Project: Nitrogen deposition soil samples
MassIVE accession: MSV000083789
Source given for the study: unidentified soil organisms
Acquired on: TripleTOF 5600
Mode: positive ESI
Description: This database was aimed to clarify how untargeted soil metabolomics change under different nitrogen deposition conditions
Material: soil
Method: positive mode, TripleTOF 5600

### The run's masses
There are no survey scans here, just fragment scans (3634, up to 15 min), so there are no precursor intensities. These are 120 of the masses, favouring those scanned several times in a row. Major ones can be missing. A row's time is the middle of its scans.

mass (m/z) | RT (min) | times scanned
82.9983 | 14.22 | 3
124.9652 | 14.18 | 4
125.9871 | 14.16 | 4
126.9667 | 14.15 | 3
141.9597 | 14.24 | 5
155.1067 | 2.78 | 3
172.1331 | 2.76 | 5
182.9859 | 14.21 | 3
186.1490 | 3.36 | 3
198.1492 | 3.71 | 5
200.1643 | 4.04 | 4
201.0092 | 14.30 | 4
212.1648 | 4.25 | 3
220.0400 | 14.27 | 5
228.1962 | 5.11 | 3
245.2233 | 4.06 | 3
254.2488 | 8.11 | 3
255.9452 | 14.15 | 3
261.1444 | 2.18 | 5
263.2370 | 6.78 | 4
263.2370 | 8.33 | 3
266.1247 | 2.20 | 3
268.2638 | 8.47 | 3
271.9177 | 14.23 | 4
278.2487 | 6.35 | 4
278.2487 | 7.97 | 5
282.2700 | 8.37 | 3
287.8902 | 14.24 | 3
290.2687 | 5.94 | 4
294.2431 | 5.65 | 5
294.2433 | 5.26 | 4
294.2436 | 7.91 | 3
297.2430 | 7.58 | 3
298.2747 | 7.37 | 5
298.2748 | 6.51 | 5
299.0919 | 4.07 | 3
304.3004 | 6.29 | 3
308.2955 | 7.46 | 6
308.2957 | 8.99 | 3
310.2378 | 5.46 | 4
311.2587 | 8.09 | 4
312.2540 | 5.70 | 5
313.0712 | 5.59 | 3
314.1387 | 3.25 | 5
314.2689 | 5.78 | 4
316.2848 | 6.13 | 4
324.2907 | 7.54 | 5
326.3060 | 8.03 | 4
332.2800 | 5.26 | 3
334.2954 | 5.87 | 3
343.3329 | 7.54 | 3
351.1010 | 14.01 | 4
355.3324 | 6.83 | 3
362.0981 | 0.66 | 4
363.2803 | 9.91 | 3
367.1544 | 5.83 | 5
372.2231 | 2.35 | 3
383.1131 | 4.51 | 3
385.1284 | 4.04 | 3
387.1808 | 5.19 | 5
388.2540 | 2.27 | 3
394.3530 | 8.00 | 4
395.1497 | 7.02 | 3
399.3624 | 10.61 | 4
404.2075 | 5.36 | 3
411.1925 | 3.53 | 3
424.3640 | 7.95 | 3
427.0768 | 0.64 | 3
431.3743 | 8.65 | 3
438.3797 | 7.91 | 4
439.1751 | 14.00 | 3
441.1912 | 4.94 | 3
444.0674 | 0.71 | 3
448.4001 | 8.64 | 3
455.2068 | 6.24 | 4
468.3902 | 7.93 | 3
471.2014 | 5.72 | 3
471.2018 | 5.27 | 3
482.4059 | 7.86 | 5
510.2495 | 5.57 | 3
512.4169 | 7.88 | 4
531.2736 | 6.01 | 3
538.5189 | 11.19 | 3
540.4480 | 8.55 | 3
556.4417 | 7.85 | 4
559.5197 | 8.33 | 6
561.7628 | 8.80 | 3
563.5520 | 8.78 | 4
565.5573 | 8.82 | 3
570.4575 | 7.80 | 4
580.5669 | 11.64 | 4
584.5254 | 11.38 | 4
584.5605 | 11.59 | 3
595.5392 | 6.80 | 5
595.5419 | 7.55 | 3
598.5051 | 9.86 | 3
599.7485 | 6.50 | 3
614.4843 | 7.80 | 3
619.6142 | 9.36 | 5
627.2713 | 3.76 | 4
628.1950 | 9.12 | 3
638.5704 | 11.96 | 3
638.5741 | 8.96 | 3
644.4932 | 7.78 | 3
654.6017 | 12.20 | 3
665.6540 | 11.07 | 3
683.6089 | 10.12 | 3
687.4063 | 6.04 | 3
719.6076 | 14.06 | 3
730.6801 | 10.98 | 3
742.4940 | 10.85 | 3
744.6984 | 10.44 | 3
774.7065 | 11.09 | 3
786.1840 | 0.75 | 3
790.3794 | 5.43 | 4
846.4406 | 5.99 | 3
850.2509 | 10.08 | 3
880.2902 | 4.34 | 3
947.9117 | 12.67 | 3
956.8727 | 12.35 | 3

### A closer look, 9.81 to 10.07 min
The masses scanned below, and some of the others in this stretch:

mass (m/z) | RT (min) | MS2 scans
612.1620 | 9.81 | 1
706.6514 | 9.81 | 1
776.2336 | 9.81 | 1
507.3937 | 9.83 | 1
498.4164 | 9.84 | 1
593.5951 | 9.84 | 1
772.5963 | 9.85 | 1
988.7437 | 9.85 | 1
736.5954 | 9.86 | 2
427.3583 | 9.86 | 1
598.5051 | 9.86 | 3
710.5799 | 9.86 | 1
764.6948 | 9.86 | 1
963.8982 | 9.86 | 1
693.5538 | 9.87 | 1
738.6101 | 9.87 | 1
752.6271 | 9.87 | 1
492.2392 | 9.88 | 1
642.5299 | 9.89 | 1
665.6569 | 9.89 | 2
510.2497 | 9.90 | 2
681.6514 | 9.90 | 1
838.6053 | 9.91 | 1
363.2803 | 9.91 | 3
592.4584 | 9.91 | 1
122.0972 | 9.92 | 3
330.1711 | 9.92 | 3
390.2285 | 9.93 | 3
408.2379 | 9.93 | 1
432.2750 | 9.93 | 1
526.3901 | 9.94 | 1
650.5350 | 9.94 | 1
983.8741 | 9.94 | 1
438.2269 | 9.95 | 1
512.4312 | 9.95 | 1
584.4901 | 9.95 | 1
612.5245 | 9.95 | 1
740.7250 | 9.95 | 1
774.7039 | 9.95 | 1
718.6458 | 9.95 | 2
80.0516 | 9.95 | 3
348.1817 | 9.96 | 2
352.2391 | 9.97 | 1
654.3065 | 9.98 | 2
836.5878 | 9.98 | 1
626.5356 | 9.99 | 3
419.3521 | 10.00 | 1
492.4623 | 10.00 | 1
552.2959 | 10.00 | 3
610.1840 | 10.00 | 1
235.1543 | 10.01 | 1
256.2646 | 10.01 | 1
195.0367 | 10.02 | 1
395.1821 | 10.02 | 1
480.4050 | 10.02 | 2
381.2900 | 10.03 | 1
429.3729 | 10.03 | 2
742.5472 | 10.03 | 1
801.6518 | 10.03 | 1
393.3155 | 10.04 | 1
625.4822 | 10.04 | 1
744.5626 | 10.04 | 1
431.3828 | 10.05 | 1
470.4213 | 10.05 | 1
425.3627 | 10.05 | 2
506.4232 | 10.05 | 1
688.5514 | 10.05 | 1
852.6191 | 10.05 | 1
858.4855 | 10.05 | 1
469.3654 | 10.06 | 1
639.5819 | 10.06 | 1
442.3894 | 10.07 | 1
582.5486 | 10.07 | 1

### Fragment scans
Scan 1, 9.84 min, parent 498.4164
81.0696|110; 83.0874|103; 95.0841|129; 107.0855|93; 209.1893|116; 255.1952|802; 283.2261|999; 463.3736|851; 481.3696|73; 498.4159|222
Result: [M+NH4]+ of DG 12:1_14:1, C29H52O5 (rule-based lipid annotation). Double-bond positions are not determined.
Peaks:
- 498.4159: C29H56NO5+ precursor
- 283.2261: C17H31O3+
- 255.1952: C15H27O3+
- 209.1893: C14H25O+
- 107.0855: C8H11+
- 81.0696: C6H9+

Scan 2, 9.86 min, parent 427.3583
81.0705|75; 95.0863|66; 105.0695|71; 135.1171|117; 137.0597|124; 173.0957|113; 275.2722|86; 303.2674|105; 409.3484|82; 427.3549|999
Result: Ion formula C29H47O2+; adduct and structure open. Estimated probability 0.90.
Peaks:
- 427.3549: C29H47O2+ precursor
- 409.3484: C29H45O+ loss of H2O
- 303.2674: C21H35O+
- 275.2722: C20H35+
- 173.0957: C12H13O+
- 137.0597: C8H9O2+
- 135.1171: C10H15+
- 105.0695: C8H9+
- 95.0863: C7H11+
- 81.0705: C6H9+

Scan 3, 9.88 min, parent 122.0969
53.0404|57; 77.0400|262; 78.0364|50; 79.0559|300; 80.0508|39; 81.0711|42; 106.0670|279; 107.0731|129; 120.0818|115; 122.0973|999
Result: Likely formula C8H11N ([M+H]+, ion C8H12N+). Estimated probability 0.99.
Candidates for C8H11N [M+H]+, with the chance of each:
- 2,4,6-Trimethylpyridine, Cc1cc(C)nc(C)c1 (0.28)
- 2,3,6-trimethylpyridine, Cc1ccc(C)c(C)n1 (0.06)
- 2,3,5-Trimethylpyridine, Cc1cnc(C)c(C)c1 (0.04)
- not listed (0.62)
Peaks:
- 122.0973: C8H12N+ precursor
- 81.0711: C6H9+ loss of C2H3N
- 80.0508: C5H6N+ loss of C3H6
- 79.0559: C6H7+ loss of C2H5N
- 77.0400: C6H5+ loss of C2H7N

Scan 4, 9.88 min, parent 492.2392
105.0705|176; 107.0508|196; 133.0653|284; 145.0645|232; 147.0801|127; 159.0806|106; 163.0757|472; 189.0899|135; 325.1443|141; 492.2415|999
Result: Likely formula C29H30O6 ([M+NH4]+, ion C29H34NO6+). Estimated probability 0.94.
Candidates for C29H30O6 [M+NH4]+, with the chance of each:
- c1ccc(OCC2CO2)c(Cc2cccc(Cc3ccccc3OCC3CO3)c2OCC2CO2)c1 (0.09)
- CC(c1ccc(OCC2CO2)cc1)(c1ccc(OCC2CO2)cc1)c1ccc(OCC2CO2)cc1 (0.06)
- c1cc(OCC2CO2)ccc1Cc1ccc(Cc2ccc(OCC3CO3)cc2)c(OCC2CO2)c1 (0.04)
- not listed (0.81)
Peaks:
- 492.2415: C29H34NO6+ precursor
- 325.1443: C20H21O4+
- 189.0899: C12H13O2+
- 163.0757: C10H11O2+
- 159.0806: C11H11O+
- 147.0801: C10H11O+
- 145.0645: C10H9O+
- 133.0653: C9H9O+
- 107.0508: C7H7O+
- 105.0705: C8H9+

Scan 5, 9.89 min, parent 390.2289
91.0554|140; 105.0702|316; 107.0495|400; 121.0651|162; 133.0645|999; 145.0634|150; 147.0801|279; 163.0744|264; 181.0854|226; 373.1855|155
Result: Ion formula C22H32NO5+; adduct and structure open. Estimated probability 0.99.
Peaks:
- 181.0854: C10H13O3+
- 163.0744: C10H11O2+
- 147.0801: C10H11O+
- 133.0645: C9H9O+
- 121.0651: C8H9O+
- 107.0495: C7H7O+
- 105.0702: C8H9+
- 91.0554: C7H7+

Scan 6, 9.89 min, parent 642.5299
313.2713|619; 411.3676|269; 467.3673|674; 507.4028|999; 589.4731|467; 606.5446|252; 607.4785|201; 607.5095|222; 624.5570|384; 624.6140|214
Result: Ion formula probably C37H72NO7+. A better scan would help confirm this.

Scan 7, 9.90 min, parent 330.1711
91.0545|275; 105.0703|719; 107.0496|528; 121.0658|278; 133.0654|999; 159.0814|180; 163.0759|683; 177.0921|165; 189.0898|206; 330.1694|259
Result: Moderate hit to 2,2`-{Methylenebis[(4,1-phenylene)oxymethylene]}bis(oxirane), c1cc(OCC2CO2)ccc1Cc1ccc(OCC2CO2)cc1; C19H20O4 as [M+NH4]+. The formula is firmer than the structure.
Peaks:
- 330.1694: C19H24NO4+ precursor
- 189.0898: C12H13O2+
- 163.0759: C10H11O2+
- 159.0814: C11H11O+
- 133.0654: C9H9O+
- 121.0658: C8H9O+
- 107.0496: C7H7O+
- 91.0545: C7H7+

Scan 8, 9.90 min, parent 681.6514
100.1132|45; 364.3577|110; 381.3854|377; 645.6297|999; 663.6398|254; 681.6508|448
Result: Likely formula C42H84N2O4 ([M+H]+, ion C42H85N2O4+). Estimated probability 0.98. Likely class: Fatty Acyls.
Candidates for C42H84N2O4 [M+H]+, with the chance of each:
- CCCCCCC(O)CCCCCCCCCCC(=O)NCCCCCCNC(=O)CCCCCCCCCCC(O)CCCCCC (0.46)
- CCCCCCCCC(O)CCCCCCCCC(=O)NCCCCCCNC(=O)CCCCCCCCC(O)CCCCCCCC (0.05)
- not listed (0.49)
Peaks:
- 681.6508: C42H85N2O4+ precursor
- 663.6398: C42H83N2O3+ loss of H2O
- 645.6297: C42H81N2O2+ loss of 2 H2O
- 381.3854: C24H49N2O+
- 364.3577: C24H46NO+
- 100.1132: C6H14N+

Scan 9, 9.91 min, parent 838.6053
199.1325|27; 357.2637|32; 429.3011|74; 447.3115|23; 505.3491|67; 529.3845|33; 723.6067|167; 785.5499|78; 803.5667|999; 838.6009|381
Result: Likely formula C47H80O11 ([M+NH4]+, ion C47H84NO11+). Estimated probability 0.80.
Peaks:
- 838.6009: C47H84NO11+ precursor
- 803.5667: C47H79O10+ loss of H2O + NH3
- 505.3491: C30H49O6+
- 429.3011: C27H41O4+

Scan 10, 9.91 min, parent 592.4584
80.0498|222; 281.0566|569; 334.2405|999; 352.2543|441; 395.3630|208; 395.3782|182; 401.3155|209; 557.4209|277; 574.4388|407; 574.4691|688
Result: Likely formula C32H65NO6S ([M+H]+, ion C32H66NO6S+). A better scan would help confirm this. Estimated probability 0.75.
Candidates for C32H65NO6S [M+H]+, with the chance of each:
- CC(C)CCCCCCCCCCCC(O)C(CS(=O)(=O)O)NC(=O)C(O)CCCCCCCCCCC(C)C (0.29)
- CCCCCCCCCCCCCCC(O)C(CS(=O)(=O)O)NC(=O)C(O)CCCCCCCCCCCCC (0.07)
- not listed (0.64)
Peaks:
- 557.4209: C32H61O5S+ loss of H2O + NH3
- 352.2543: C17H38NO4S+
- 334.2405: C17H36NO3S+
- 80.0498: C5H6N+

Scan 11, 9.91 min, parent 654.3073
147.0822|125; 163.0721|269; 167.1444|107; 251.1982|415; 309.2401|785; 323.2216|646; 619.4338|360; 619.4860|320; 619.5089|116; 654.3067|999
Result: Ion formula probably C39H44NO8+. A better scan would help confirm this. Estimated probability 0.74.
Candidates for C39H40O8 [M+NH4]+, with the chance of each:
- c1cc(C(CC(c2ccc(OCC3CO3)cc2)c2ccc(OCC3CO3)cc2)c2ccc(OCC3CO3)cc2)ccc1OCC1CO1 (0.04)
- c1cc(OCC2CO2)cc(C(CC(c2cccc(OCC3CO3)c2)c2cccc(OCC3CO3)c2)c2cccc(OCC3CO3)c2)c1 (0.03)
- c1cc(OCC2CO2)ccc1CCC(c1ccc(OCC2CO2)cc1)(c1ccc(OCC2CO2)cc1)c1ccc(OCC2CO2)cc1 (0.03)
- not listed (0.90)
Peaks:
- 654.3067: C39H44NO8+ precursor
- 323.2216: C19H31O4+
- 309.2401: C19H33O3+
- 167.1444: C11H19O+
- 147.0822: C10H11O+

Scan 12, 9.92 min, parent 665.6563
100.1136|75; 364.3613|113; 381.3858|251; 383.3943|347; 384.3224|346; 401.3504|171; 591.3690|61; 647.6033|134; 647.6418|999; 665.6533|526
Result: Likely formula C42H84N2O3 ([M+H]+, ion C42H85N2O3+). Estimated probability 0.95.
Candidates for C42H84N2O3 [M+H]+, with the chance of each:
- CCCCCCCCCCCCCCCCCC(=O)NCCCCCCNC(=O)CCCCCCCCCCC(O)CCCCCC (in silico) (0.16)
- CCCCCCCCCCCCCCCCCC(=O)NCCCCCCNC(=O)CC(O)CCCCCCCCCCCCCCC (in silico) (0.04)
- not listed (0.80)
Peaks:
- 665.6533: C42H85N2O3+ precursor
- 647.6418: C42H83N2O2+ loss of H2O
- 381.3858: C24H49N2O+
- 364.3613: C24H46NO+
- 100.1136: C6H14N+

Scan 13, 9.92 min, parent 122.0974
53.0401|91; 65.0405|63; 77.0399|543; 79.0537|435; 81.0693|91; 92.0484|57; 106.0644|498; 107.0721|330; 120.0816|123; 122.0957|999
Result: Likely formula C8H11N ([M+H]+, ion C8H12N+). Estimated probability 1.00.
Candidates for C8H11N [M+H]+, with the chance of each:
- 2,4,6-Trimethylpyridine, Cc1cc(C)nc(C)c1 (0.28)
- 2,3,6-trimethylpyridine, Cc1ccc(C)c(C)n1 (0.06)
- 2,3,5-Trimethylpyridine, Cc1cnc(C)c(C)c1 (0.04)
- not listed (0.62)
Peaks:
- 122.0957: C8H12N+ precursor
- 106.0644: C7H8N+ loss of CH4
- 92.0484: C6H6N+ loss of C2H6
- 81.0693: C6H9+ loss of C2H3N
- 79.0537: C6H7+ loss of C2H5N
- 77.0399: C6H5+ loss of C2H7N
- 53.0401: C4H5+ loss of C4H7N

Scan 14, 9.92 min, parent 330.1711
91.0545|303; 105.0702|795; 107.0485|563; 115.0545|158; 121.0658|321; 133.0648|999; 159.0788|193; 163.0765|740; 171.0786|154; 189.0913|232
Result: Formula C19H20O4, ion [M+NH4]+. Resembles 2,2`-{Methylenebis[(4,1-phenylene)oxymethylene]}bis(oxirane) (c1cc(OCC2CO2)ccc1Cc1ccc(OCC2CO2)cc1) but not peak for peak; possibly an isomer.
Peaks:
- 189.0913: C12H13O2+
- 163.0765: C10H11O2+
- 133.0648: C9H9O+
- 121.0658: C8H9O+
- 115.0545: C9H7+
- 107.0485: C7H7O+
- 91.0545: C7H7+

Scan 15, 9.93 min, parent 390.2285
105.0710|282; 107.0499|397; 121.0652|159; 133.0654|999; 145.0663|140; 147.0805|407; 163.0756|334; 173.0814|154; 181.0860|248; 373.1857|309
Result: Ion formula C22H32NO5+; adduct and structure open. Estimated probability 0.99.
Peaks:
- 181.0860: C10H13O3+
- 173.0814: C8H13O4+
- 163.0756: C10H11O2+
- 147.0805: C10H11O+
- 145.0663: C10H9O+
- 133.0654: C9H9O+
- 121.0652: C8H9O+
- 107.0499: C7H7O+
- 105.0710: C8H9+

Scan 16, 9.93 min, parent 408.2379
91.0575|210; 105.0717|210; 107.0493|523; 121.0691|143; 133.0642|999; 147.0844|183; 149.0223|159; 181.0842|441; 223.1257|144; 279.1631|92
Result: Likely formula C22H30O6 ([M+NH4]+, ion C22H34NO6+). Estimated probability 0.97.
Peaks:
- 149.0223: C8H5O3+
- 133.0642: C9H9O+
- 107.0493: C7H7O+

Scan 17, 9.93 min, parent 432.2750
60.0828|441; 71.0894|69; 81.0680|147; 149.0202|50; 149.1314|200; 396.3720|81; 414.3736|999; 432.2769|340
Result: Ion formula probably C25H38NO5+. This ion alone may not settle the call. Much of the strong signal is not assigned to this ion.

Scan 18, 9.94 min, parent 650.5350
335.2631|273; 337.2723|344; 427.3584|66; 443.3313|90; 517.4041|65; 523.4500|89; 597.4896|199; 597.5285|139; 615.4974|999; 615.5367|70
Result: Ion formula probably C39H72NO6+. Estimated probability 0.84.
Peaks:
- 615.4974: C39H67O5+ loss of H2O + NH3
- 597.4896: C39H65O4+ loss of 2 H2O + NH3
- 523.4500: C36H59O2+
- 337.2723: C21H37O3+

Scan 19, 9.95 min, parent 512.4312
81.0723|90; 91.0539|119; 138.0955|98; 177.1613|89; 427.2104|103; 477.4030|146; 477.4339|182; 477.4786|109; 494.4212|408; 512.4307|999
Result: Ion formula probably C30H58NO5+.

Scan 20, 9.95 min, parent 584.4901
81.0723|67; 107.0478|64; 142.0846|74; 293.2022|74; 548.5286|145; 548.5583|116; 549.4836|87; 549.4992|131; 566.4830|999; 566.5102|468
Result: Ion formula probably C34H66NO6+. Estimated probability 0.66.
Peaks:
- 566.4830: C34H64NO5+ loss of H2O
- 107.0478: C7H7O+

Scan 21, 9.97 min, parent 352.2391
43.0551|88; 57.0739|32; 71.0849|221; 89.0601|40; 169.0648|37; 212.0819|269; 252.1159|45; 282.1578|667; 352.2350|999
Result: By mass alone: 89.0601 C4H9O2+, 71.0849 C5H11+, 43.0551 C3H7+. No confident formula. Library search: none.

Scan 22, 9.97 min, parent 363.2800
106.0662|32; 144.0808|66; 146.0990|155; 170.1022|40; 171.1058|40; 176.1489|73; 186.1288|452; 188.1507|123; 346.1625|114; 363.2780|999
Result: Likely formula C25H34N2 ([M+H]+, ion C25H35N2+). Estimated probability 0.94.
Candidates for C25H34N2 [M+H]+, with the chance of each:
- Bis(2,6-diisopropylphenyl)carbodiimide, CC(C)c1cccc(C(C)C)c1N=C=Nc1c(C(C)C)cccc1C(C)C (0.38)
- not listed (0.62)
Peaks:
- 363.2780: C25H35N2+ precursor
- 186.1288: C13H16N+
- 144.0808: C10H10N+
- 106.0662: C7H8N+

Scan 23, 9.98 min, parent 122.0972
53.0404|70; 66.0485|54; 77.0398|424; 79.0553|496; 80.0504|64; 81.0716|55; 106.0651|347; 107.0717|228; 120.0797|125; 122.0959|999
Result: Likely formula C8H11N ([M+H]+, ion C8H12N+). Estimated probability 0.98.
Candidates for C8H11N [M+H]+, with the chance of each:
- 2,4,6-Trimethylpyridine, Cc1cc(C)nc(C)c1 (0.28)
- 2,3,6-trimethylpyridine, Cc1ccc(C)c(C)n1 (0.06)
- 2,3,5-Trimethylpyridine, Cc1cnc(C)c(C)c1 (0.04)
- not listed (0.62)
Peaks:
- 122.0959: C8H12N+ precursor
- 106.0651: C7H8N+ loss of CH4
- 81.0716: C6H9+ loss of C2H3N
- 80.0504: C5H6N+ loss of C3H6
- 79.0553: C6H7+ loss of C2H5N
- 77.0398: C6H5+ loss of C2H7N

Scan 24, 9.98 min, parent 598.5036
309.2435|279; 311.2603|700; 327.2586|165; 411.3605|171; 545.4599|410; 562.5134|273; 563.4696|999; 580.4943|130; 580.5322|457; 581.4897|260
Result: Likely formula C35H64O6 ([M+NH4]+, ion C35H68NO6+). Estimated probability 0.76.
Peaks:
- 580.4943: C35H66NO5+ loss of H2O
- 563.4696: C35H63O5+ loss of H2O + NH3
- 545.4599: C35H61O4+ loss of 2 H2O + NH3
- 311.2603: C19H35O3+
- 309.2435: C19H33O3+

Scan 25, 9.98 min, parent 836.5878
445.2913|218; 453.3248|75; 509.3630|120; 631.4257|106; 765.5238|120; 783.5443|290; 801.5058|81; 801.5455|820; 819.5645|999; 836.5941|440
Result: Likely formula C47H78O11 ([M+NH4]+, ion C47H82NO11+). A better scan would help confirm this. Estimated probability 0.75.
Peaks:
- 836.5941: C47H82NO11+ precursor
- 819.5645: C47H79O11+ loss of NH3
- 801.5455: C47H77O10+ loss of H2O + NH3
- 783.5443: C47H75O9+ loss of 2 H2O + NH3
- 765.5238: C43H73O11+ loss of C4H9N
- 631.4257: C37H59O8+
- 445.2913: C34H37+

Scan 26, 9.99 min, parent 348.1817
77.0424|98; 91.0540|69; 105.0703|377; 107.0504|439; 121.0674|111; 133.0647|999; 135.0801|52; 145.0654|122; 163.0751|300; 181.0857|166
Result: Likely formula C19H22O5 ([M+NH4]+, ion C19H26NO5+). Estimated probability 0.74.
Candidates for C19H22O5 [M+NH4]+, with the chance of each:
- OCC(O)COc1ccc(Cc2ccc(OCC3CO3)cc2)cc1 (0.13)
- OCC(O)COc1ccccc1Cc1ccccc1OCC1CO1 (0.06)
- OCC(O)COc1ccccc1Cc1ccc(OCC2CO2)cc1 (0.05)
- not listed (0.76)
Peaks:
- 181.0857: C10H13O3+
- 163.0751: C10H11O2+
- 145.0654: C10H9O+
- 135.0801: C9H11O+
- 133.0647: C9H9O+
- 107.0504: C7H7O+
- 105.0703: C8H9+
- 91.0540: C7H7+

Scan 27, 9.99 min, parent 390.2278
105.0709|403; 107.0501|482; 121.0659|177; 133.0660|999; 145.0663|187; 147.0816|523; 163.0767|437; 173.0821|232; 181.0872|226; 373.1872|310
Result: Ion formula C22H32NO5+; adduct and structure open. Estimated probability 0.99.
Peaks:
- 181.0872: C10H13O3+
- 173.0821: C8H13O4+
- 163.0767: C10H11O2+
- 147.0816: C10H11O+
- 145.0663: C10H9O+
- 133.0660: C9H9O+
- 121.0659: C8H9O+
- 107.0501: C7H7O+
- 105.0709: C8H9+

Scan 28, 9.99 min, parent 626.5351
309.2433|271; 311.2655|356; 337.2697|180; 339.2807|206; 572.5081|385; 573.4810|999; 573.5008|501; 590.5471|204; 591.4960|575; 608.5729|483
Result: Ion formula probably C37H72NO6+.

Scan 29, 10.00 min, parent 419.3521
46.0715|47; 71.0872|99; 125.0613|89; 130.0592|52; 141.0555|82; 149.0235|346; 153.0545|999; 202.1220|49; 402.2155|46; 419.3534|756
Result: Likely formula C27H46O3 ([M+H]+, ion C27H47O3+). Estimated probability 0.85.
Candidates for C27H46O3 [M+H]+, with the chance of each:
- CCCCCCCCCCCCCCCCCCCCC1=CC(=O)C=C(OC)C1=O (in silico) (0.08)
- COc1c(O)cc(O)cc1CCC(C)CCCC(C)CCCC(C)CCC=C(C)C (0.04)
- not listed (0.88)
Peaks:
- 419.3534: C27H47O3+ precursor
- 153.0545: C8H9O3+
- 141.0555: C7H9O3+
- 125.0613: C7H9O2+
- 71.0872: C5H11+

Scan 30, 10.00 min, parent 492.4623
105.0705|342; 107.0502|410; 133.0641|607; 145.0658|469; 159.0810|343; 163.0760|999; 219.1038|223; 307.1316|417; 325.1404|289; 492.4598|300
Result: By mass alone: 105.0705 C8H9+. No confident formula. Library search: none.

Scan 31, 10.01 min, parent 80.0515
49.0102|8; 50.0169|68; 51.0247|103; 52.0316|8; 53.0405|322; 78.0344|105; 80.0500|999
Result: Ion formula C5H6N+; adduct and structure open.

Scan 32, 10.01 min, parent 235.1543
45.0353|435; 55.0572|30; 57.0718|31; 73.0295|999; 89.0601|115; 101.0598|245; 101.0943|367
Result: Likely formula C11H22O5 ([M+H]+, ion C11H23O5+). Estimated probability 0.97.
Candidates for C11H22O5 [M+H]+, with the chance of each:
- 2-[2-(2-butoxyethoxy)ethoxy]ethyl formate, CCCCOCCOCCOCCOC=O (0.28)
- not listed (0.72)
Peaks:
- 101.0598: C5H9O2+
- 89.0601: C4H9O2+
- 73.0295: C3H5O2+

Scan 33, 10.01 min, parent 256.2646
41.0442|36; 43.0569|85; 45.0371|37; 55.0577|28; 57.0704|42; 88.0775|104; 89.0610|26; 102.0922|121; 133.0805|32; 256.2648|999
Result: Ion formula C16H34NO+; adduct and structure open. Possibly formed in the source. Estimated probability 0.99.
Peaks:
- 256.2648: C16H34NO+ precursor
- 102.0922: C5H12NO+
- 88.0775: C4H10NO+
- 57.0704: C4H9+

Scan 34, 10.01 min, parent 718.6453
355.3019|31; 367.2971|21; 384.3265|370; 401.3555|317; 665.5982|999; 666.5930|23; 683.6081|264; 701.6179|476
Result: Likely formula C44H80N2O4 ([M+NH4]+, ion C44H84N3O4+). Estimated probability 0.72.
Peaks:
- 701.6179: C44H81N2O4+ loss of NH3
- 683.6081: C44H79N2O3+ loss of H2O + NH3
- 665.5982: C44H77N2O2+ loss of 2 H2O + NH3
- 401.3555: C26H45N2O+

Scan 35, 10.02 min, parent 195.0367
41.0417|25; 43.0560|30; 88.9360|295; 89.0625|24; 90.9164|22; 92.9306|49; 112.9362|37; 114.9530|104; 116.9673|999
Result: Reads as inorganic or metal-containing ion. Estimated probability 0.80.

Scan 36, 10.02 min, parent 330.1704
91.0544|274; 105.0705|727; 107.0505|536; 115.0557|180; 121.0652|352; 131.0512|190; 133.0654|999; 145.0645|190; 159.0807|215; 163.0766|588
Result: Level 3: C19H20O4 | [M+NH4]+ | 2,2`-{Methylenebis[(4,1-phenylene)oxymethylene]}bis(oxirane) or isomer | c1cc(OCC2CO2)ccc1Cc1ccc(OCC2CO2)cc1.
Peaks:
- 163.0766: C10H11O2+
- 159.0807: C11H11O+
- 145.0645: C10H9O+
- 133.0654: C9H9O+
- 121.0652: C8H9O+
- 115.0557: C9H7+
- 107.0505: C7H7O+
- 91.0544: C7H7+

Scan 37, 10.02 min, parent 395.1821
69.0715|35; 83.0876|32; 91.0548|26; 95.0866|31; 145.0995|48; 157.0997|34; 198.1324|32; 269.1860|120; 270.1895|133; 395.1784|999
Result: By mass alone: 95.0866 C7H11+, 91.0548 C7H7+, 69.0715 C5H9+. No confident formula. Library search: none.

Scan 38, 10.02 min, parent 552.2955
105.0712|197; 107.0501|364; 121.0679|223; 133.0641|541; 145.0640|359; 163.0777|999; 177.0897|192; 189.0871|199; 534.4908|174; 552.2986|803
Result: Ion formula probably C32H42NO7+. Estimated probability 0.80.
Peaks:
- 552.2986: C32H42NO7+ precursor
- 177.0897: C11H13O2+
- 145.0640: C10H9O+
- 133.0641: C9H9O+
- 107.0501: C7H7O+
- 105.0712: C8H9+

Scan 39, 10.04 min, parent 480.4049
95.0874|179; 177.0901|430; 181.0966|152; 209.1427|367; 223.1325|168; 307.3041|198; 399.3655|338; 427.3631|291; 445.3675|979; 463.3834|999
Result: Ion formula probably C29H54NO4+. Estimated probability 0.65.
Peaks:
- 463.3834: C29H51O4+ loss of NH3
- 445.3675: C29H49O3+ loss of H2O + NH3
- 399.3655: C28H47O+
- 223.1325: C13H19O3+
- 177.0901: C11H13O2+

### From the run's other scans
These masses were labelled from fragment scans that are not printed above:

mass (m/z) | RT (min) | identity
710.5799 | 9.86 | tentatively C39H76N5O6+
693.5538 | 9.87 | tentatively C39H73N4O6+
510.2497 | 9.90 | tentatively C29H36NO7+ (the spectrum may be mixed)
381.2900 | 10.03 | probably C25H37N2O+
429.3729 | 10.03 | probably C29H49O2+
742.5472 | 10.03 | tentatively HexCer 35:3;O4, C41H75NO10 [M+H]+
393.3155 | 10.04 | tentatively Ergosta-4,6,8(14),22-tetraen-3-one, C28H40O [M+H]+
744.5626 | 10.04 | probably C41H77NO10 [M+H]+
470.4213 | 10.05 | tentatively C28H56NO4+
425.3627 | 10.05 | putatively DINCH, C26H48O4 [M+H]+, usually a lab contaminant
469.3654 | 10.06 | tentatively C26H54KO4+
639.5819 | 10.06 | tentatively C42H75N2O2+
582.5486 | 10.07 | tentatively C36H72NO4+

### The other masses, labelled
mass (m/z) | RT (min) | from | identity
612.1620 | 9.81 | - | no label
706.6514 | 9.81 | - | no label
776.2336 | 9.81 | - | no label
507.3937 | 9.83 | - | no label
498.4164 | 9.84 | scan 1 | DG 12:1_14:1, C29H52O5 [M+NH4]+
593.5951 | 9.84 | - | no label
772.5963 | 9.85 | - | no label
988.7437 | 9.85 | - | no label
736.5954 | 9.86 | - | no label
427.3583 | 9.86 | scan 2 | C29H47O2+
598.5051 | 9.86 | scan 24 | probably C35H64O6 [M+NH4]+
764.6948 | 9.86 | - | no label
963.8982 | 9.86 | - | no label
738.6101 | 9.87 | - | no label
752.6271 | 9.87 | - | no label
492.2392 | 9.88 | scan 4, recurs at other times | probably C29H30O6 [M+NH4]+ (perhaps background, or a peak's tail)
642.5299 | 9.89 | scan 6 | tentatively C37H72NO7+
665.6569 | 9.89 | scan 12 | probably C42H84N2O3 [M+H]+
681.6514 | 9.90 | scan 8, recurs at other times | probably C42H84N2O4 [M+H]+ (perhaps background, or a peak's tail)
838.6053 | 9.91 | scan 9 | probably C47H80O11 [M+NH4]+
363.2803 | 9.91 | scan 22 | probably C25H34N2 [M+H]+
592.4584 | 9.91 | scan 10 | probably C32H65NO6S [M+H]+
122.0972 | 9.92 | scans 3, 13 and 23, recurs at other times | probably C8H11N [M+H]+ (perhaps background, or a peak's tail)
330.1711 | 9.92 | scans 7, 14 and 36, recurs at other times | tentatively 2,2`-{Methylenebis[(4,1-phenylene)oxymethylene]}bis(oxirane) or an isomer, C19H20O4 [M+NH4]+, usually a lab contaminant (perhaps background, or a peak's tail)
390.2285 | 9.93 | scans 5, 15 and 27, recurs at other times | C22H32NO5+ (perhaps background, or a peak's tail)
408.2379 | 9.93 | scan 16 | probably C22H30O6 [M+NH4]+
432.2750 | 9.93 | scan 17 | tentatively C25H38NO5+ (the spectrum may be mixed)
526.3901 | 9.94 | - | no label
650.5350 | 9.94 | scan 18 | tentatively C39H72NO6+
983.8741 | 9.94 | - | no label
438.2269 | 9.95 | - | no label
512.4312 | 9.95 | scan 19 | tentatively C30H58NO5+
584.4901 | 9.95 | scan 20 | tentatively C34H66NO6+
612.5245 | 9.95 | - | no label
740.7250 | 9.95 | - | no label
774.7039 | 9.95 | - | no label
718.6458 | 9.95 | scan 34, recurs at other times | probably C44H80N2O4 [M+NH4]+ (perhaps background, or a peak's tail)
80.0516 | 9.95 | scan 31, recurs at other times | probably C5H6N+ (perhaps background, or a peak's tail)
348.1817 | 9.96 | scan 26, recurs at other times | probably C19H22O5 [M+NH4]+ (perhaps background, or a peak's tail)
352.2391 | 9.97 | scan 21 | no label
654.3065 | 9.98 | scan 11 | tentatively C39H44NO8+
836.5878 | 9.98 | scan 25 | probably C47H78O11 [M+NH4]+
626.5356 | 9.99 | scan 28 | tentatively C37H72NO6+
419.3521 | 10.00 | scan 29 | probably C27H46O3 [M+H]+
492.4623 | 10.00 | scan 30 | no label
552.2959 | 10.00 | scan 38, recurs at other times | tentatively C32H42NO7+ (perhaps background, or a peak's tail)
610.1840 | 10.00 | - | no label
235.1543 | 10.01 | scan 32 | probably C11H22O5 [M+H]+
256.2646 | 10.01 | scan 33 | C16H34NO+
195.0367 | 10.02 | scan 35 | probably an inorganic or metal-containing ion
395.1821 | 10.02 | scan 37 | no label
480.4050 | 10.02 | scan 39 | tentatively C29H54NO4+
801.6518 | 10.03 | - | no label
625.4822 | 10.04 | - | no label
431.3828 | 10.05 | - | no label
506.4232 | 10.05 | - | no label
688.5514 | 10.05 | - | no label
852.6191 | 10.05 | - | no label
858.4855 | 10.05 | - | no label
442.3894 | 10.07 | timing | probably [M+NH4]+ of the molecule that gives 425.3627 (putatively DINCH), usually a lab contaminant

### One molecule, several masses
- At 10.05 min, 2 masses probably come from one molecule, putatively DINCH (C26H48O4), usually a lab contaminant: 425.3627 [M+H]+ and 442.3894 [M+NH4]+.